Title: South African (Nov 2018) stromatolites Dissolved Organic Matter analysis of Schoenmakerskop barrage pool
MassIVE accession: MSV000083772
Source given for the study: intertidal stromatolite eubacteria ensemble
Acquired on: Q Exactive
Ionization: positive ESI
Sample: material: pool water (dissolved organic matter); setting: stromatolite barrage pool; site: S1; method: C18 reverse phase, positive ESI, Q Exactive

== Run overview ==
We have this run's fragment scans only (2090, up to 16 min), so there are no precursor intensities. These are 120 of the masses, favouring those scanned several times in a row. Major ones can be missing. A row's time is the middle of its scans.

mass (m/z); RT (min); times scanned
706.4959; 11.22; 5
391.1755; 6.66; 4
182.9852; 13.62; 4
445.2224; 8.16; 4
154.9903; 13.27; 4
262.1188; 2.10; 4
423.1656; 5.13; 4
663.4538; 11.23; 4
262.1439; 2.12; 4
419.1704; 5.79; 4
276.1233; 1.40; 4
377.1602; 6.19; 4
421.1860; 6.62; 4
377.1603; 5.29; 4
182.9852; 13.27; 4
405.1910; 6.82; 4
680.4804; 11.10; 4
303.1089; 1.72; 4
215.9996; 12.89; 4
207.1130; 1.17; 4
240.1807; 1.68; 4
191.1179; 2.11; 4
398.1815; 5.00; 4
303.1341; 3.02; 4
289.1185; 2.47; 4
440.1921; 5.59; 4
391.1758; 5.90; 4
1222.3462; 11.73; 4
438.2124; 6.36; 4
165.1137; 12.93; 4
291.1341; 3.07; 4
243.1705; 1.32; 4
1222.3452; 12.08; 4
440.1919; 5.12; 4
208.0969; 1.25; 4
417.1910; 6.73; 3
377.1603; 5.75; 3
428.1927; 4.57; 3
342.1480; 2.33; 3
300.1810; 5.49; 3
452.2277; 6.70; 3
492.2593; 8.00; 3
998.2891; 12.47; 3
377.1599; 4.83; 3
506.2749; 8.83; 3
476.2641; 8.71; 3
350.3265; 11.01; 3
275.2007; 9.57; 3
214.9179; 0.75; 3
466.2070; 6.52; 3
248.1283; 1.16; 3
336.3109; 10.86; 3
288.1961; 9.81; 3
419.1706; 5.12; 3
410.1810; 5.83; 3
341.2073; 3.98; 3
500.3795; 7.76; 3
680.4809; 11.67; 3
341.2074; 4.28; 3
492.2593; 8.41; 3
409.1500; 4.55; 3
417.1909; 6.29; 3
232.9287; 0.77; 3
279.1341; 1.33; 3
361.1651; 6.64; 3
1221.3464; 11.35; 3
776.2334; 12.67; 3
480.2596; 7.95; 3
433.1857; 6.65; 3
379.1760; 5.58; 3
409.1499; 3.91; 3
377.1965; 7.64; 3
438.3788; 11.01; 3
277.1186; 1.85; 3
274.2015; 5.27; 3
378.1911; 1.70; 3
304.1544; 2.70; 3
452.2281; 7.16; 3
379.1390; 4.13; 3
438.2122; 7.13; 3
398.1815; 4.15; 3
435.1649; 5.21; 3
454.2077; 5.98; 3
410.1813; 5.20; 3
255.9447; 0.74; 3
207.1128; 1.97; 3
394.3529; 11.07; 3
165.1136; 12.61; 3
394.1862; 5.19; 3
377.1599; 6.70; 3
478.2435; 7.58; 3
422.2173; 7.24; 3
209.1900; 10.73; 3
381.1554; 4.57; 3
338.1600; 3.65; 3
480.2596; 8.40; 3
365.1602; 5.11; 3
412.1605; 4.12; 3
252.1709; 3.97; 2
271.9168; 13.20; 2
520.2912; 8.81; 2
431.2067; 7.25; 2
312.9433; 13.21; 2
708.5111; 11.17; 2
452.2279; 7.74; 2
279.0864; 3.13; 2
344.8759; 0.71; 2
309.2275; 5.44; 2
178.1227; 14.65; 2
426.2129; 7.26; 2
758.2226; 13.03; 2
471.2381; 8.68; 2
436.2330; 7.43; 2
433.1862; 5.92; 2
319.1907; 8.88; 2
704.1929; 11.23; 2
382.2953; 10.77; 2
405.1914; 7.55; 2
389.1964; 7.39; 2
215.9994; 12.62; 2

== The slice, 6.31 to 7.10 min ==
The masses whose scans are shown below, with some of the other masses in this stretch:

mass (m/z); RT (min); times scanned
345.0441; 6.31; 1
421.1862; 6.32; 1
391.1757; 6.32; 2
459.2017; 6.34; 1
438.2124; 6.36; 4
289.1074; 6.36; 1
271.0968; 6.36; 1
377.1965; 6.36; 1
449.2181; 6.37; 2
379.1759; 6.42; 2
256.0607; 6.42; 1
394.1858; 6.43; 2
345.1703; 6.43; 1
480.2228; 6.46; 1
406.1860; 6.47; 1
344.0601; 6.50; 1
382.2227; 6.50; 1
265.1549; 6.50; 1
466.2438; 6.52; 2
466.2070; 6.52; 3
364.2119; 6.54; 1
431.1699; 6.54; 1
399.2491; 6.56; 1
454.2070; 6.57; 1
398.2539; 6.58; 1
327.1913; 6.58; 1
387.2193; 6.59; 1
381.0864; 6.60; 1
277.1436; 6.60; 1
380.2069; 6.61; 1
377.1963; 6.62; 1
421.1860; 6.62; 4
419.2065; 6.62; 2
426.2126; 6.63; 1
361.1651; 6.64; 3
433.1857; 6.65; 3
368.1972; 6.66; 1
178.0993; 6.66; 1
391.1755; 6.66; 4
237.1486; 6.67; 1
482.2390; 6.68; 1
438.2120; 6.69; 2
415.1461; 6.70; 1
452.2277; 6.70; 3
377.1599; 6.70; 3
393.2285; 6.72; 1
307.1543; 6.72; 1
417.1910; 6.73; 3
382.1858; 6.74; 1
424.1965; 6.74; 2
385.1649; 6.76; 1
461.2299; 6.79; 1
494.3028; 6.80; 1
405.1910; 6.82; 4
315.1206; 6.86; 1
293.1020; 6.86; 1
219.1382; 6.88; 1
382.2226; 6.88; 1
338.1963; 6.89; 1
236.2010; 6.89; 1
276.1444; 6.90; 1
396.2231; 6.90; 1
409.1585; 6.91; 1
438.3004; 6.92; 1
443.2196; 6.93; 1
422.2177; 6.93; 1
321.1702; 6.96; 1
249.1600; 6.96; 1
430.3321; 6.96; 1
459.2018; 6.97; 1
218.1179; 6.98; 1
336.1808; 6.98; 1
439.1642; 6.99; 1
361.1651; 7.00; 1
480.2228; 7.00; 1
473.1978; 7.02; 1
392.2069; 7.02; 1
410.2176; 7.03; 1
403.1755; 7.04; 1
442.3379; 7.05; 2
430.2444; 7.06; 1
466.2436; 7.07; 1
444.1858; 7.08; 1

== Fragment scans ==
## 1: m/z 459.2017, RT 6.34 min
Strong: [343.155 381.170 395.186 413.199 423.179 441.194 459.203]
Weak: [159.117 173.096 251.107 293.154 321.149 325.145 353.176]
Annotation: Ion formula C25H31O8+; adduct and structure open. Estimated probability 0.96.
Annotated peaks: 159.117: C12H15+ | 173.096: C12H13O+ | 251.107: C17H15O2+ | 293.154: C20H21O2+ | 321.149: C21H21O3+ | 325.145: C20H21O4+ | 343.155: C20H23O5+ | 353.176: C22H25O4+ | 381.170: C23H25O5+ (loss of C2H6O3) | 395.186: C24H27O5+ (loss of CH2O2 + H2O) | 423.179: C25H27O6+ (loss of 2 H2O) | 459.203: C25H31O8+ (precursor)

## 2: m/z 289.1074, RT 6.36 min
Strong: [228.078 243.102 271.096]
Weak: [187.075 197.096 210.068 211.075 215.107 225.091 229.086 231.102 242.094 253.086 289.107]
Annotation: C16H17O5+; most likely C16H16O5 as [M+H]+. No structure assigned. Estimated probability 0.97.
Annotated peaks: 210.068: C14H10O2+• | 211.075: C14H11O2+ (loss of C2H6O3) | 215.107: C14H15O2+ (loss of C2H2O3) | 225.091: C15H13O2+ (loss of CH2O2 + H2O) | 228.078: C14H12O3+• | 229.086: C14H13O3+ (loss of C2H4O2) | 243.102: C15H15O3+ (loss of CH2O2) | 253.086: C16H13O3+ (loss of 2 H2O) | 271.096: C16H15O4+ (loss of H2O) | 289.107: C16H17O5+ (precursor)

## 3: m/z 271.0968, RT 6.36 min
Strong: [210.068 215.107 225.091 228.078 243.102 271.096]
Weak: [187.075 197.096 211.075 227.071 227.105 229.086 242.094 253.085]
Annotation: Comes out with scan 2, and the two masses fit one molecule, C16H16O5, as [M+H]+ there and [M+H-H2O]+ here. The ion is then C16H15O4+.
Annotated peaks: 187.075: C12H11O2+ (loss of C4H4O2) | 197.096: C14H13O+ (loss of C2H2O3) | 210.068: C14H10O2+• | 211.075: C14H11O2+ (loss of C2H4O2) | 215.107: C14H15O2+ (loss of C2O2) | 225.091: C15H13O2+ (loss of CH2O2) | 228.078: C14H12O3+• | 229.086: C14H13O3+ (loss of C2H2O) | 242.094: C15H14O3+• | 243.102: C15H15O3+ (loss of CO) | 253.085: C16H13O3+ (loss of H2O) | 271.096: C16H15O4+ (precursor)

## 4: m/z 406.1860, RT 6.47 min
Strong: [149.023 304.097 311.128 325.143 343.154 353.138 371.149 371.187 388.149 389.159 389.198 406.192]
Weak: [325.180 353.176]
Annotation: Ion formula C21H28NO7+; adduct and structure open. Estimated probability 0.99.
Annotated peaks: 149.023: C8H5O3+ | 304.097: C19H14NO3+ | 311.128: C19H19O4+ | 325.143: C20H21O4+ | 343.154: C20H23O5+ (loss of CH5NO2) | 353.138: C21H21O5+ (loss of 2 H2O + NH3) | 371.149: C21H23O6+ (loss of H2O + NH3) | 389.159: C21H25O7+ (loss of NH3)

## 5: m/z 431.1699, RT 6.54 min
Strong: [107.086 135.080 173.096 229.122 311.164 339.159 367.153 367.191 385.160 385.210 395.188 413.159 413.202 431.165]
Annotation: Best ion formula, uncertain: C21H28NaO8+. This ion alone may not settle the call. Estimated probability 0.72.
Annotated peaks: 107.086: C8H11+ | 135.080: C9H11O+ | 173.096: C12H13O+ | 229.122: C15H17O2+ | 311.164: C20H23O3+ | 339.159: C21H23O4+ | 431.165: C21H28NaO8+ (precursor)

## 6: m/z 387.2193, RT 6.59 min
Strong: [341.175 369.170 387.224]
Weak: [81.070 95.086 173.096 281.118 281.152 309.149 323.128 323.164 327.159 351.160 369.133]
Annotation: Low-mass fragments fit 95.086 C7H11+, 81.070 C6H9+.

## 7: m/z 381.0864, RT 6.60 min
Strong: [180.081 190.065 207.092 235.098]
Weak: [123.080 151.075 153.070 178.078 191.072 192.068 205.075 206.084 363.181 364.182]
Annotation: Tentatively O=C(O)c1c(Cl)ncn1Cc1ccc(-c2ccccc2-c2nn[nH]n2)cc1 or a related isomer (C18H13ClN6O2, [M+H]+). Estimated probability 0.51.
Annotated peaks: 153.070: C12H9+ | 180.081: C13H10N+ | 190.065: C14H8N+ | 206.084: C14H10N2+• | 207.092: C14H11N2+ | 235.098: C14H11N4+
Ranked candidates for C18H13ClN6O2 [M+H]+: O=C(O)c1c(Cl)ncn1Cc1ccc(-c2ccccc2-c2nn[nH]n2)cc1, p=0.18 | O=c1[nH]c(=O)n(Cc2ccc(-c3ccccc3-c3nn[nH]n3)cc2)cc1Cl (in silico), p=0.03 | other, p=0.79

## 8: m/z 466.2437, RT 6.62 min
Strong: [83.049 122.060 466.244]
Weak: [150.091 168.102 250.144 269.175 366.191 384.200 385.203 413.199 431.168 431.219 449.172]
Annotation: Best ion formula, uncertain: C24H36NO8+. Estimated probability 0.80.
Annotated peaks: 83.049: C5H7O+ | 122.060: C7H8NO+ | 150.091: C9H12NO+ | 168.102: C9H14NO2+ | 250.144: C14H20NO3+ | 269.175: C15H25O4+ | 366.191: C19H28NO6+ | 384.200: C19H30NO7+ (loss of C5H6O) | 466.244: C24H36NO8+ (precursor)

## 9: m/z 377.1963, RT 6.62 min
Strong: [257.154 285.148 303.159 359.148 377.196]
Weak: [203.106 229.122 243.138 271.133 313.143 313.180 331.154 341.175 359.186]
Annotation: C21H29O6+; most likely C21H28O6 as [M+H]+. No structure assigned. Estimated probability 0.81.
Annotated peaks: 203.106: C13H15O2+ | 229.122: C15H17O2+ | 243.138: C16H19O2+ | 257.154: C17H21O2+ | 271.133: C17H19O3+ | 285.148: C18H21O3+ (loss of C3H8O3) | 303.159: C18H23O4+ (loss of C3H6O2) | 313.143: C19H21O4+ | 313.180: C20H25O3+ (loss of CH2O2 + H2O) | 331.154: C19H23O5+ (loss of C2H6O) | 341.175: C21H25O4+ (loss of 2 H2O) | 359.186: C21H27O5+ (loss of H2O) | 377.196: C21H29O6+ (precursor)
Ranked candidates for C21H28O6 [M+H]+: C=C(C)C1CC=C(C(=O)OCC)CC(=O)CC2(C)CC(=O)C(CC(=O)C1)O2, p=0.07 | COC1=C(C)C2CC(=O)OC3CC4C(C)CC(=O)C(O)C4(C)C(C1=O)C32C, p=0.03 | other, p=0.90

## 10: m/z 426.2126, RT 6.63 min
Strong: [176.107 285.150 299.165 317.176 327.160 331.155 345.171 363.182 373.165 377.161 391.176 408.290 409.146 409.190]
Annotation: Best ion formula, uncertain: C21H32NO8+. This scan alone may not settle the call. Estimated probability 0.87.
Annotated peaks: 176.107: C11H14NO+ | 285.150: C18H21O3+ | 299.165: C19H23O3+ | 327.160: C20H23O4+ | 345.171: C20H25O5+ | 363.182: C20H27O6+ (loss of CH5NO2) | 373.165: C21H25O6+ (loss of 2 H2O + NH3) | 391.176: C21H27O7+ (loss of H2O + NH3)

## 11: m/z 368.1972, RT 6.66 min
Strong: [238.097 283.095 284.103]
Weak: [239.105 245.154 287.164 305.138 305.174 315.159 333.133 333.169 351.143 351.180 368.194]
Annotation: Best ion formula, uncertain: C21H26N3O3+. Estimated probability 0.84.
Annotated peaks: 238.097: C14H12N3O+ | 245.154: C16H21O2+ | 283.095: C15H13N3O3+• | 284.103: C15H14N3O3+ (loss of C6H12) | 287.164: C18H23O3+ (loss of C3H3N3) | 368.194: C21H26N3O3+ (precursor)

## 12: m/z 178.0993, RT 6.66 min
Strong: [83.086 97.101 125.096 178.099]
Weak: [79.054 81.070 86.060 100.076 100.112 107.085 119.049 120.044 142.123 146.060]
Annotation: [M+H]+ of C8H16ClNO; best candidate, uncertain: 8-chlorooctanamide, NC(=O)CCCCCCCCl. Estimated probability 0.64.
Annotated peaks: 79.054: C6H7+ | 81.070: C6H9+ | 83.086: C6H11+ (loss of C2H6ClNO) | 86.060: C4H8NO+ (loss of C4H9Cl) | 97.101: C7H13+ (loss of CH4ClNO) | 100.076: C5H10NO+ (loss of C3H7Cl) | 100.112: C6H14N+ (loss of C2H3ClO) | 142.123: C8H16NO+ (loss of HCl) | 178.099: C8H17ClNO+ (precursor)
Ranked candidates for C8H16ClNO [M+H]+: 8-chlorooctanamide, NC(=O)CCCCCCCCl, p=0.64 | other, p=0.36

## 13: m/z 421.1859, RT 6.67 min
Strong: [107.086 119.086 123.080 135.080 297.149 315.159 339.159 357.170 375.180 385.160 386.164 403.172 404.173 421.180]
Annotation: Mass differences fit CH2O2 to 375.180, CH2O2 + H2O to 357.170. Low-mass fragments fit 135.080 C9H11O+, 123.080 C8H11O+, 119.086 C9H11+, 107.086 C8H11+.

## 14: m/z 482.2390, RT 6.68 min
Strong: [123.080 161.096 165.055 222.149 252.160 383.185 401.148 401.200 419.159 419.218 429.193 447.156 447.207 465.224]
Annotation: Ion formula C24H36NO9+; adduct and structure open. Estimated probability 0.98.
Annotated peaks: 123.080: C8H11O+ | 161.096: C11H13O+ | 165.055: C9H9O3+ | 222.149: C13H20NO2+ | 252.160: C14H22NO3+ | 383.185: C23H27O5+

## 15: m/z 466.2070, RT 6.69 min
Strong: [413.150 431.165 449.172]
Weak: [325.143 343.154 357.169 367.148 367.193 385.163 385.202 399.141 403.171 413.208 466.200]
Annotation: Ion formula C23H32NO9+; adduct and structure open. This scan alone may not settle the call.

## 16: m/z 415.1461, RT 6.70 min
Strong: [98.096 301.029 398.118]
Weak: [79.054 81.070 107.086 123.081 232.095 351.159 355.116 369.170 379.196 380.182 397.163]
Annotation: Formula C17H20F6N2O3, ion [M+H]+. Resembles flecainide (O=C(NCC1CCCCN1)c1cc(OCC(F)(F)F)ccc1OCC(F)(F)F) but not peak for peak; possibly an isomer.
Annotated peaks: 81.070: C6H9+ | 98.096: C6H12N+ | 232.095: C8H14F4NO2+ | 301.029: C11H7F6O3+ | 398.118: C17H18F6NO3+ (loss of NH3)

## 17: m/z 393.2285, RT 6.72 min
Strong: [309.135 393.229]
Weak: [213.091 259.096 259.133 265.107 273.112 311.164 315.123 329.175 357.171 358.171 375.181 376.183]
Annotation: No confident match or formula.

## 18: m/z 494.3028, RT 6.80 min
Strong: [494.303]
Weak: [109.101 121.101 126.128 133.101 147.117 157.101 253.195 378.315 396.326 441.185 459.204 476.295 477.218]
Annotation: Mass differences fit H3PO4 to 396.326. Low-mass fragments fit 157.101 C12H13+, 147.117 C11H15+, 133.101 C10H13+, 126.128 C8H16N+, 121.101 C9H13+, 109.101 C8H13+.

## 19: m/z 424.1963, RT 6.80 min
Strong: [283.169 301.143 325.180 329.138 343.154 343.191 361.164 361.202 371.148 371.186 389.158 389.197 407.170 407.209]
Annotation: C21H30NO8+; most likely C21H26O8 as [M+NH4]+. No structure assigned. Estimated probability 0.81.
Annotated peaks: 283.169: C19H23O2+ | 301.143: C18H21O4+ | 329.138: C19H21O5+ | 343.154: C20H23O5+ | 361.164: C20H25O6+ (loss of CH5NO2) | 371.148: C21H23O6+ (loss of 2 H2O + NH3) | 389.158: C21H25O7+ (loss of H2O + NH3) | 407.170: C21H27O8+ (loss of NH3)

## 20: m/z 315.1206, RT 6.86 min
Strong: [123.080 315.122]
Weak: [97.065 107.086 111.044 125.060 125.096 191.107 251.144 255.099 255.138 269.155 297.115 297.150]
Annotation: Best ion formula, uncertain: C16H20NaO5+. Estimated probability 0.55.
Annotated peaks: 97.065: C6H9O+ | 107.086: C8H11+ | 111.044: C6H7O2+ | 123.080: C8H11O+ | 125.060: C7H9O2+ | 125.096: C8H13O+ | 191.107: C12H15O2+ | 255.099: C14H16NaO3+ (loss of C2H4O2) | 315.122: C16H20NaO5+ (precursor)

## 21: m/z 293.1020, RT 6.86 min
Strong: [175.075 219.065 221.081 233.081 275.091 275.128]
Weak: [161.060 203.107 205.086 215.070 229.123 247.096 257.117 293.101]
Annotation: Ion formula C15H17O6+; adduct and structure open. Estimated probability 1.00.
Annotated peaks: 161.060: C10H9O2+ | 175.075: C11H11O2+ | 203.107: C13H15O2+ (loss of C2H2O4) | 205.086: C12H13O3+ (loss of C3H4O3) | 215.070: C13H11O3+ (loss of C2H6O3) | 219.065: C12H11O4+ (loss of C3H6O2) | 221.081: C12H13O4+ (loss of C3H4O2) | 233.081: C13H13O4+ (loss of C2H4O2) | 247.096: C14H15O4+ (loss of CH2O2) | 275.091: C15H15O5+ (loss of H2O) | 293.101: C15H17O6+ (precursor)

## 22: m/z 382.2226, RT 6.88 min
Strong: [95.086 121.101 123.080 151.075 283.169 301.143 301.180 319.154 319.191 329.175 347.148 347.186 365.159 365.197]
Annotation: C20H32NO6+; most likely C20H28O6 as [M+NH4]+. No structure assigned. Estimated probability 0.94.
Annotated peaks: 95.086: C7H11+ | 121.101: C9H13+ | 123.080: C8H11O+ | 151.075: C9H11O2+ | 283.169: C19H23O2+ | 301.143: C18H21O4+ | 301.180: C19H25O3+ | 319.154: C18H23O5+ | 319.191: C19H27O4+ (loss of CH5NO2) | 329.175: C20H25O4+ (loss of 2 H2O + NH3) | 347.186: C20H27O5+ (loss of H2O + NH3)

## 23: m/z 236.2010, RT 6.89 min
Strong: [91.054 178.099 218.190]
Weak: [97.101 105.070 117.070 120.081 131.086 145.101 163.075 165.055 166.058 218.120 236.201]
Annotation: C15H26NO+; most likely C15H25NO as [M+H]+. No structure assigned. Estimated probability 0.97. Class: Benzene and substituted derivatives.
Annotated peaks: 91.054: C7H7+ | 97.101: C7H13+ | 105.070: C8H9+ | 117.070: C9H9+ | 120.081: C8H10N+ | 218.190: C15H24N+ (loss of H2O) | 236.201: C15H26NO+ (precursor)

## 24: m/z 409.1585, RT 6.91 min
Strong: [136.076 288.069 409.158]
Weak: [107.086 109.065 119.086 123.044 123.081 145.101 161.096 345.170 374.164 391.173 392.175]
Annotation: Elutes with scan 22, and the two masses fit one molecule, C20H28O6, as [M+NH4]+ there and [M+2Na-H]+ here. Going by this scan only: Low-mass fragments fit 136.076 C8H10NO+, 123.044 C7H7O2+, 119.086 C9H11+, 107.086 C8H11+. Tentative formulas, best first: C23H25N2O3S+, score 0.46.

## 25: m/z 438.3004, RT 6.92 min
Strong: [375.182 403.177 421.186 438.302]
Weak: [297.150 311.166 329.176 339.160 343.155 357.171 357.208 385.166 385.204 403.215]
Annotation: Unassigned.

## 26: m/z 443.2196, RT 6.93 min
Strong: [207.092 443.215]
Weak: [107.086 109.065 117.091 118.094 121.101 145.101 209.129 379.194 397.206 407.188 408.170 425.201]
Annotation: Best ion formula, uncertain: C25H27N6O2+. This ion alone may not settle the call. Estimated probability 0.63.
Annotated peaks: 109.065: C7H9O+ | 117.091: C6H13O2+ | 207.092: C14H11N2+ | 209.129: C11H17N2O2+ | 443.215: C25H27N6O2+ (precursor)

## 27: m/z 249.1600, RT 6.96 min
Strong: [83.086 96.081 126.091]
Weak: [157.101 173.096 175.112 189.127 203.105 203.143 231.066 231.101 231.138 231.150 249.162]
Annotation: Best ion formula, uncertain: C14H21N2O2+. Estimated probability 0.65.
Annotated peaks: 83.086: C6H11+ | 96.081: C6H10N+ | 126.091: C7H12NO+ | 175.112: C12H15O+ (loss of C2H6N2O) | 189.127: C13H17O+ (loss of CH4N2O) | 249.162: C14H21N2O2+ (precursor)

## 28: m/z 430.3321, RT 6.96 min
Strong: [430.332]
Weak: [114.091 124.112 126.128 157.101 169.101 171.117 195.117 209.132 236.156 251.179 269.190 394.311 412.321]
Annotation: Ion formula C27H44NO3+; adduct and structure open. Estimated probability 1.00. Class: Steroids and steroid derivatives.
Annotated peaks: 114.091: C6H12NO+ | 124.112: C8H14N+ | 126.128: C8H16N+ | 157.101: C12H13+ | 169.101: C13H13+ | 171.117: C13H15+ | 195.117: C15H15+ | 209.132: C16H17+ | 269.190: C19H25O+ | 394.311: C27H40NO+ (loss of 2 H2O) | 412.321: C27H42NO2+ (loss of H2O) | 430.332: C27H44NO3+ (precursor)

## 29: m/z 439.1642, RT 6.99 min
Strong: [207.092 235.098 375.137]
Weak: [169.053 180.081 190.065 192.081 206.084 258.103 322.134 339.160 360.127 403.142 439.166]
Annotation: C22H24ClN6O2+; most likely C22H23ClN6O2 as [M+H]+. No structure assigned. Estimated probability 0.98.
Annotated peaks: 169.053: C8H10ClN2+ | 180.081: C13H10N+ | 190.065: C14H8N+ | 192.081: C14H10N+ | 207.092: C14H11N2+ | 235.098: C14H11N4+ | 258.103: C17H12N3+ | 339.160: C22H19N4+ | 403.142: C22H20ClN6+ (loss of 2 H2O) | 439.166: C22H24ClN6O2+ (precursor)
Ranked candidates for C22H23ClN6O2 [M+H]+: CCCC(O)c1nc(Cl)c(CO)n1Cc1ccc(-c2ccccc2-c2nn[nH]n2)cc1, p=0.16 | CC(O)CCc1nc(Cl)c(CO)n1Cc1ccc(-c2ccccc2-c2nn[nH]n2)cc1, p=0.14 | other, p=0.70

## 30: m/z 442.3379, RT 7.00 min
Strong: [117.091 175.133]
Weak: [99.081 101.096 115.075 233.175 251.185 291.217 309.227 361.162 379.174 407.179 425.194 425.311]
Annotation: [M+NH4]+ of C21H44O8, probably PPG (7), CC(O)COC(C)COC(C)COC(C)COC(C)COC(C)COC(C)CO. Estimated probability 0.76.
Annotated peaks: 115.075: C6H11O2+ | 117.091: C6H13O2+ | 175.133: C9H19O3+ | 233.175: C12H25O4+ | 251.185: C12H27O5+ | 425.311: C21H45O8+ (loss of NH3)
Ranked candidates for C21H44O8 [M+NH4]+: PPG (7), CC(O)COC(C)COC(C)COC(C)COC(C)COC(C)COC(C)CO, p=0.76 | CC(O)COCC(C)OCC(C)OCC(C)OCC(C)OCC(C)OCC(C)O, p=0.04 | other, p=0.20

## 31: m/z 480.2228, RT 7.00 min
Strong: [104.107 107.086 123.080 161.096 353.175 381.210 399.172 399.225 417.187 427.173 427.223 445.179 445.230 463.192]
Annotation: Low-mass fragments fit 123.080 C8H11O+, 107.086 C8H11+, 104.107 C5H14NO+.

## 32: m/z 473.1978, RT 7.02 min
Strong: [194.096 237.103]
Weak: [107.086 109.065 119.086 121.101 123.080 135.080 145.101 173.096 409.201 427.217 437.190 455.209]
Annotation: Best ion formula, uncertain: C30H25N4O2+. Estimated probability 0.60.
Annotated peaks: 107.086: C8H11+ | 109.065: C7H9O+ | 119.086: C9H11+ | 121.101: C9H13+ | 123.080: C8H11O+ | 135.080: C9H11O+ | 145.101: C11H13+ | 173.096: C12H13O+ | 194.096: C14H12N+ | 237.103: C15H13N2O+

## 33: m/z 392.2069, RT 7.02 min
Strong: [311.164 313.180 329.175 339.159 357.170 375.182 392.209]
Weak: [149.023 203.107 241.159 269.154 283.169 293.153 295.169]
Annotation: C21H30NO6+; most likely C21H26O6 as [M+NH4]+. No structure assigned. Estimated probability 0.92.
Annotated peaks: 149.023: C8H5O3+ | 203.107: C13H15O2+ | 241.159: C17H21O+ | 269.154: C18H21O2+ | 283.169: C19H23O2+ | 293.153: C20H21O2+ | 295.169: C20H23O2+ | 311.164: C20H23O3+ | 313.180: C20H25O3+ (loss of CH5NO3) | 329.175: C20H25O4+ (loss of CH5NO2) | 339.159: C21H23O4+ (loss of 2 H2O + NH3) | 357.170: C21H25O5+ (loss of H2O + NH3) | 392.209: C21H30NO6+ (precursor)

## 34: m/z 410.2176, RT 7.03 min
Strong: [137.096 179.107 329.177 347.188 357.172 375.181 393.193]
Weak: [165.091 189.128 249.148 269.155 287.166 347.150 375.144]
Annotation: Ion formula C21H32NO7+; adduct and structure open. This scan alone may not settle the call.

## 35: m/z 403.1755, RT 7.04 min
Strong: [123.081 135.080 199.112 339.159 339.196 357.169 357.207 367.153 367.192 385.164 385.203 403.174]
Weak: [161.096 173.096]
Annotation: Ion formula C22H27O7+; adduct and structure open. This ion alone may not settle the call. Estimated probability 0.91.
Annotated peaks: 123.081: C8H11O+ | 135.080: C9H11O+ | 161.096: C11H13O+ | 173.096: C12H13O+ | 199.112: C14H15O+ | 339.159: C21H23O4+ (loss of CH2O2 + H2O) | 357.169: C21H25O5+ (loss of CH2O2) | 367.153: C22H23O5+ (loss of 2 H2O) | 385.164: C22H25O6+ (loss of H2O) | 403.174: C22H27O7+ (precursor)

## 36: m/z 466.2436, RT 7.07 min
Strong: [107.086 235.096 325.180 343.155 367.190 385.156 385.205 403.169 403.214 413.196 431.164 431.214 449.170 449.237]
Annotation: C24H36NO8+; most likely C24H32O8 as [M+NH4]+. No structure assigned. Estimated probability 0.93.
Annotated peaks: 107.086: C8H11+ | 235.096: C13H15O4+ | 325.180: C21H25O3+ | 367.190: C23H27O4+ | 413.196: C24H29O6+ (loss of 2 H2O + NH3)

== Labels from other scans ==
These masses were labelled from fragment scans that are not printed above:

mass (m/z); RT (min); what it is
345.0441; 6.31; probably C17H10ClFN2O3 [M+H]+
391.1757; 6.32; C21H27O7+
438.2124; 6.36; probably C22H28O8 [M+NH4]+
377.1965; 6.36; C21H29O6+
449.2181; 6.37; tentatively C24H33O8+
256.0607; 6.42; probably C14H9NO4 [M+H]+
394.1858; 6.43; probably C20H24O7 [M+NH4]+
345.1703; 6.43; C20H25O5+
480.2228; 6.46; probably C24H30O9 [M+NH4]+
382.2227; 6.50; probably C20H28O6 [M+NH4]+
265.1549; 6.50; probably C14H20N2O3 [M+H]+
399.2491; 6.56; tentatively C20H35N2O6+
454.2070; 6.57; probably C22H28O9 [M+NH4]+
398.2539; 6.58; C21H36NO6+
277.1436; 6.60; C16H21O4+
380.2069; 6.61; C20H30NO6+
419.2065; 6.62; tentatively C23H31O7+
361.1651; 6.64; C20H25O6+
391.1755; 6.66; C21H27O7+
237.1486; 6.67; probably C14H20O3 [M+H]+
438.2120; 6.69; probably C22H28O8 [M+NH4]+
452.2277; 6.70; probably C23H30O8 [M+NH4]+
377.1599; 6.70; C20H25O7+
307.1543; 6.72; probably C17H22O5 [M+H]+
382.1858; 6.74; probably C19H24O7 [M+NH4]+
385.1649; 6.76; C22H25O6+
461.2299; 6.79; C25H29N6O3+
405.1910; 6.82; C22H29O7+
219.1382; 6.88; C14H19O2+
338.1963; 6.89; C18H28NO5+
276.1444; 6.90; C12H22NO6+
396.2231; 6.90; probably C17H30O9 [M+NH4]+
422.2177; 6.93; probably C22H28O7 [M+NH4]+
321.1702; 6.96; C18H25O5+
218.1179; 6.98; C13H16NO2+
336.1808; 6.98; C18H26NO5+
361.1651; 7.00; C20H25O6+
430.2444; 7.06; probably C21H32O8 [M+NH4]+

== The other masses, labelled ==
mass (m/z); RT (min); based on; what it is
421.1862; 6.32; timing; probably [M+H]+ of the molecule that gives 438.2124 (C22H28O8)
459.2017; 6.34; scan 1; C25H31O8+
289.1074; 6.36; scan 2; probably C16H16O5 [M+H]+
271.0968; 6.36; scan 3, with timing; probably [M+H-H2O]+ of the molecule that gives 289.1074 (C16H16O5)
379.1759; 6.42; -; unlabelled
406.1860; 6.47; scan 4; C21H28NO7+
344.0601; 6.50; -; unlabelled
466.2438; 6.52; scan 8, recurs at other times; tentatively C24H36NO8+ (perhaps background, or a peak's tail)
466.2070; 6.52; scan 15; probably C23H32NO9+
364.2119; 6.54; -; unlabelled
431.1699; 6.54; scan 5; tentatively C21H28NaO8+
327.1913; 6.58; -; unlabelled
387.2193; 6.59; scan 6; unlabelled
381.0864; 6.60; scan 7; tentatively O=C(O)c1c(Cl)ncn1Cc1ccc(-c2ccccc2-c2nn[nH]n2)cc1 or an isomer, C18H13ClN6O2 [M+H]+
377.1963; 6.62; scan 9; probably C21H28O6 [M+H]+
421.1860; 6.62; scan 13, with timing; probably [M+H]+ of the molecule that gives 438.2120 (C22H28O8)
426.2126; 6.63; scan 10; tentatively C21H32NO8+
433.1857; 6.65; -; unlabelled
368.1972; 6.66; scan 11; tentatively C21H26N3O3+
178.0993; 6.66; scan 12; tentatively 8-chlorooctanamide, C8H16ClNO [M+H]+
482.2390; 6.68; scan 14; C24H36NO9+
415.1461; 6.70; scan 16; tentatively flecainide or an isomer, C17H20F6N2O3 [M+H]+
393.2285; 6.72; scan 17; unlabelled
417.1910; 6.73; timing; probably [M+H-H2O]+ of the molecule that gives 452.2277 (C23H30O8)
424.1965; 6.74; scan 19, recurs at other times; probably C21H26O8 [M+NH4]+ (perhaps background, or a peak's tail)
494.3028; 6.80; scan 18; unlabelled
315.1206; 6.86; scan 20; tentatively C16H20NaO5+
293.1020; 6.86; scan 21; C15H17O6+
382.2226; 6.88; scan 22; probably C20H28O6 [M+NH4]+
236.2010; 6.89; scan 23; probably C15H25NO [M+H]+
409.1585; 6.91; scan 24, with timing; probably [M+2Na-H]+ of the molecule that gives 382.2226 (C20H28O6)
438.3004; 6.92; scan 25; unlabelled
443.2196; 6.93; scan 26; tentatively C25H27N6O2+
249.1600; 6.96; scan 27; tentatively C14H21N2O2+
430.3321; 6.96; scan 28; C27H44NO3+
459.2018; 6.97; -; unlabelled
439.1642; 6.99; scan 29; probably C22H23ClN6O2 [M+H]+
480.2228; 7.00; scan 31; unlabelled
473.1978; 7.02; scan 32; tentatively C30H25N4O2+
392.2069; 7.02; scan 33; probably C21H26O6 [M+NH4]+
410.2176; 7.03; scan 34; probably C21H32NO7+
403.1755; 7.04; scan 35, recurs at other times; probably C22H27O7+ (perhaps background, or a peak's tail)
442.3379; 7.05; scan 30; likely PPG (7), C21H44O8 [M+NH4]+, usually a lab contaminant
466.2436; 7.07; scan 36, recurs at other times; probably C24H32O8 [M+NH4]+ (perhaps background, or a peak's tail)
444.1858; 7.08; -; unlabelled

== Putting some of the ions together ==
- At 6.36 min, 2 masses probably come from one molecule, C22H28O8: 438.2124 [M+NH4]+ and 421.1862 [M+H]+.
- At 6.36 min, 2 masses probably come from one molecule, C16H16O5: 289.1074 [M+H]+ and 271.0968 [M+H-H2O]+.
- At 6.69 min, 2 masses probably come from one molecule, C22H28O8: 438.2120 [M+NH4]+ and 421.1860 [M+H]+.
- At 6.70 min, 2 masses probably come from one molecule, C23H30O8: 452.2277 [M+NH4]+ and 417.1910 [M+H-H2O]+.
- At 6.88 min, 2 masses probably come from one molecule, C20H28O6: 382.2226 [M+NH4]+ and 409.1585 [M+2Na-H]+.